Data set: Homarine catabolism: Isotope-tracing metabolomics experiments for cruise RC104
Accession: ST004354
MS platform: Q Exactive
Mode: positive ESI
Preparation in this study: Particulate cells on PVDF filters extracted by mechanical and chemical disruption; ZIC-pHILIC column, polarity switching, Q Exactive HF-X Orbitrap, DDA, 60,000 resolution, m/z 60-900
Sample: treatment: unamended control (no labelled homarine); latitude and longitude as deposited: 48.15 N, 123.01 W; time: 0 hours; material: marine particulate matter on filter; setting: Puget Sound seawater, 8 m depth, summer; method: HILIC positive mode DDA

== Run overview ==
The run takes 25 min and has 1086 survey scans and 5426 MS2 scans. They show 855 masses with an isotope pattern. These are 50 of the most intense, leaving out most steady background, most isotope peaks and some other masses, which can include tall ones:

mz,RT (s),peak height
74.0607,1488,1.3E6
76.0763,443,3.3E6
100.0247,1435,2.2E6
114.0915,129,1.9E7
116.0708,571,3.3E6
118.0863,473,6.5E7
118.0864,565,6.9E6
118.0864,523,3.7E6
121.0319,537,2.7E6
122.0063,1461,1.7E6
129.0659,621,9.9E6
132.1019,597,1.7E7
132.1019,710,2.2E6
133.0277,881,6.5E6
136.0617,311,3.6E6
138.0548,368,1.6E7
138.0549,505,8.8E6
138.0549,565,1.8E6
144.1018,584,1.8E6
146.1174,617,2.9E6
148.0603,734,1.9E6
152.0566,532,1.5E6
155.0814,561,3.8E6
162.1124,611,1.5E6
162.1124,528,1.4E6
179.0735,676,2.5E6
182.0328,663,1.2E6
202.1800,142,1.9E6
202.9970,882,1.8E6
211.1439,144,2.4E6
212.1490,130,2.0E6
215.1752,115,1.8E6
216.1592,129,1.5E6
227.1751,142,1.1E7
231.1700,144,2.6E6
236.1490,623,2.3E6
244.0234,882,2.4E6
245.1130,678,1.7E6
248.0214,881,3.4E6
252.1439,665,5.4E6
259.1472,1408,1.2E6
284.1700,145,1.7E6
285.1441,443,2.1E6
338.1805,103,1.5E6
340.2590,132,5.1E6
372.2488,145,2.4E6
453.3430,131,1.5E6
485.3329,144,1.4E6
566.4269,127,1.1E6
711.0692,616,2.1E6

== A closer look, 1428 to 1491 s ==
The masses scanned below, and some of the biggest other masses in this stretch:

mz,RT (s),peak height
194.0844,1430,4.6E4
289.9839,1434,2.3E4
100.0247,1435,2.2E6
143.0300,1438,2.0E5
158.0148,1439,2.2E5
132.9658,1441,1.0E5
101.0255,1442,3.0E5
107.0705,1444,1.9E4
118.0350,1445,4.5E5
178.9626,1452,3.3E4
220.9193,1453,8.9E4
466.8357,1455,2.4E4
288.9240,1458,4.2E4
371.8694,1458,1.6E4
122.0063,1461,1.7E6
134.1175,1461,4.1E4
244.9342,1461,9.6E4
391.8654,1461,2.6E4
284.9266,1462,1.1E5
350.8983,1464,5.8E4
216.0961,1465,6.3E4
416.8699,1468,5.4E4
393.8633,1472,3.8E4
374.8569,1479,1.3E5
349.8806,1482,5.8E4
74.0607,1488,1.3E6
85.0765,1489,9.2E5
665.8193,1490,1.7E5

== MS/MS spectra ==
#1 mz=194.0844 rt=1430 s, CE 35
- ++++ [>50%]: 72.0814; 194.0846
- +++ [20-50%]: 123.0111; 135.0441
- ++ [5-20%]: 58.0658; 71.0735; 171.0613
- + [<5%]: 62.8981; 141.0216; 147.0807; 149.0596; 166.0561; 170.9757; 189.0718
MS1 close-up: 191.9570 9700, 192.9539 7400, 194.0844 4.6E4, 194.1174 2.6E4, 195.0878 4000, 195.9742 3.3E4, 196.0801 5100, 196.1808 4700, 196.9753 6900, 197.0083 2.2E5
Composition C7H16NO3S+; not identified further. Another ion of the same compound would help confirm this.

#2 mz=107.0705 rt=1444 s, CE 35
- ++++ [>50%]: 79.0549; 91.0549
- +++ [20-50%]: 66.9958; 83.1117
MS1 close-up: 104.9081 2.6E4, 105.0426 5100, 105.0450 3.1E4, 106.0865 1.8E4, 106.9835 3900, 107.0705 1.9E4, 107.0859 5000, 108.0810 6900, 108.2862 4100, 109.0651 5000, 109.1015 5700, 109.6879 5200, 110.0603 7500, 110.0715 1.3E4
Best ion formula, uncertain: C4H11O3+. This scan alone may not settle the call. Much of the strong signal is not assigned to this ion.

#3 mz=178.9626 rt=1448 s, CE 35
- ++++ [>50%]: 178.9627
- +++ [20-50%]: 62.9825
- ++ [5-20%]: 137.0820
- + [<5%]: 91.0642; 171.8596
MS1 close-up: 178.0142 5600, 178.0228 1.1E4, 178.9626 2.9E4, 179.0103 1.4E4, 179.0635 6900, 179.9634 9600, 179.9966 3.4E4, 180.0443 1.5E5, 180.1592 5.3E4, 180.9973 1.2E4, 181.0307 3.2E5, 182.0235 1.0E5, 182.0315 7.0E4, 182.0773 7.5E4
Likely inorganic or metal-containing ion.

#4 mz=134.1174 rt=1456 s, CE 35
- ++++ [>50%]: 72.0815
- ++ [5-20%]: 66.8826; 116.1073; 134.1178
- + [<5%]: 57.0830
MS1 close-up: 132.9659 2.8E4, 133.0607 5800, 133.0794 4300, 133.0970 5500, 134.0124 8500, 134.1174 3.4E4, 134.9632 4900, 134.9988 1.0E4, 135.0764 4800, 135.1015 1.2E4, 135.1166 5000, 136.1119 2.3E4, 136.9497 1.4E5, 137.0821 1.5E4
Likely formula C6H15NO2 ([M+H]+, ion C6H16NO2+).
Chance of each structure for C6H15NO2 [M+H]+: 10% 1-(3-hydroxypropylamino)propan-2-ol, CC(O)CNCCCO (in silico); 90% something else

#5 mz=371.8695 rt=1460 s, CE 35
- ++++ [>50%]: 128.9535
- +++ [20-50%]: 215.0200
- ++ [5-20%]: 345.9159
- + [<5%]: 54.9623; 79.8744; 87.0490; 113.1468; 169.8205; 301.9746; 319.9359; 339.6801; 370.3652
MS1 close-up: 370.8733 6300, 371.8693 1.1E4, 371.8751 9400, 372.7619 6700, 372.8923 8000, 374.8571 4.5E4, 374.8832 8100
Likely inorganic or metal-containing ion.

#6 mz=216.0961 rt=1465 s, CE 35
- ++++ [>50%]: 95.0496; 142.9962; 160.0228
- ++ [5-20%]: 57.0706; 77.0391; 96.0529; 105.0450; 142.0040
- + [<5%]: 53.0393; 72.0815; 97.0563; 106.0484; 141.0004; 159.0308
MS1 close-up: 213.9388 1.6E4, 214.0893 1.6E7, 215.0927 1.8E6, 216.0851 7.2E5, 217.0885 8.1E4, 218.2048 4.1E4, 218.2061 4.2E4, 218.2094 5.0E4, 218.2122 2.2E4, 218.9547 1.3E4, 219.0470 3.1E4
No annotation. The spectrum may be mixed.

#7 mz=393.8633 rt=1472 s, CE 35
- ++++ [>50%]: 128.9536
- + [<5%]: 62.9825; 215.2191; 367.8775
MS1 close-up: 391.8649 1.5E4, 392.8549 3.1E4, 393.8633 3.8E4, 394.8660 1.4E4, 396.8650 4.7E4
Likely inorganic or metal-containing ion.

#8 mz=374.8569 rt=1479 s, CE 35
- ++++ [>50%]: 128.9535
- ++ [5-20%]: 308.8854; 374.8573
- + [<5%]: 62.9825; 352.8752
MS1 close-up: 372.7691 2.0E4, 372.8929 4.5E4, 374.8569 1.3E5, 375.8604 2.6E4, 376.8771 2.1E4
Likely inorganic or metal-containing ion.

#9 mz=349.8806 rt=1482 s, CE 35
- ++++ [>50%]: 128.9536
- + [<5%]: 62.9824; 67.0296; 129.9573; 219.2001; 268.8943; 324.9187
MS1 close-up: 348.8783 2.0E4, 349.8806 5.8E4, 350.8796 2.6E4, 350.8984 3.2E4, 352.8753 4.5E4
Likely inorganic or metal-containing ion.

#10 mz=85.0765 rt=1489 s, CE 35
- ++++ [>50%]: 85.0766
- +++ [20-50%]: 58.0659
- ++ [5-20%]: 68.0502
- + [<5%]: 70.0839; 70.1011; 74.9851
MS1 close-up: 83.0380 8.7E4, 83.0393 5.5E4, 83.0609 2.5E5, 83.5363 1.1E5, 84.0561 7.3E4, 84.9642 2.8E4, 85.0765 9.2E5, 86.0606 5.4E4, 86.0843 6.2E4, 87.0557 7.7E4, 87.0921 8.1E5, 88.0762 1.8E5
Composition C4H9N2+; not identified further.

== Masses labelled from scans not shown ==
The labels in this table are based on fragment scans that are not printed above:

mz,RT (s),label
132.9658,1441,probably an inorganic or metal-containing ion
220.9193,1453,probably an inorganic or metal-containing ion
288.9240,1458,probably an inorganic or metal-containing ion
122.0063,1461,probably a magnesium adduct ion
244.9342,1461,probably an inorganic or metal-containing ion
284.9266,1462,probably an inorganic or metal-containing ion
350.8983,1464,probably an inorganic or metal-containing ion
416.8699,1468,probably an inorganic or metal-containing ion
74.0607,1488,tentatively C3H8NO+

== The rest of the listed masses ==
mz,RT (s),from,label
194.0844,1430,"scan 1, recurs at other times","probably C7H16NO3S+ (perhaps background, or a peak's tail)"
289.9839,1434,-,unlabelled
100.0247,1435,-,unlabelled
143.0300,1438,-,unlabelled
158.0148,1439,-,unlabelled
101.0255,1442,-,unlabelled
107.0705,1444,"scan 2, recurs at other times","tentatively C4H11O3+ (the spectrum may be mixed) (perhaps background, or a peak's tail)"
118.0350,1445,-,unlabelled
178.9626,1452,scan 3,probably an inorganic or metal-containing ion
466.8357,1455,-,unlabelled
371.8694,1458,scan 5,probably an inorganic or metal-containing ion
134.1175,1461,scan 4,probably C6H15NO2 [M+H]+
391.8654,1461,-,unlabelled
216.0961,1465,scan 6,unlabelled
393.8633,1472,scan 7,probably an inorganic or metal-containing ion
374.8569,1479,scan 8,probably an inorganic or metal-containing ion
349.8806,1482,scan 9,probably an inorganic or metal-containing ion
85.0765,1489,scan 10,C4H9N2+
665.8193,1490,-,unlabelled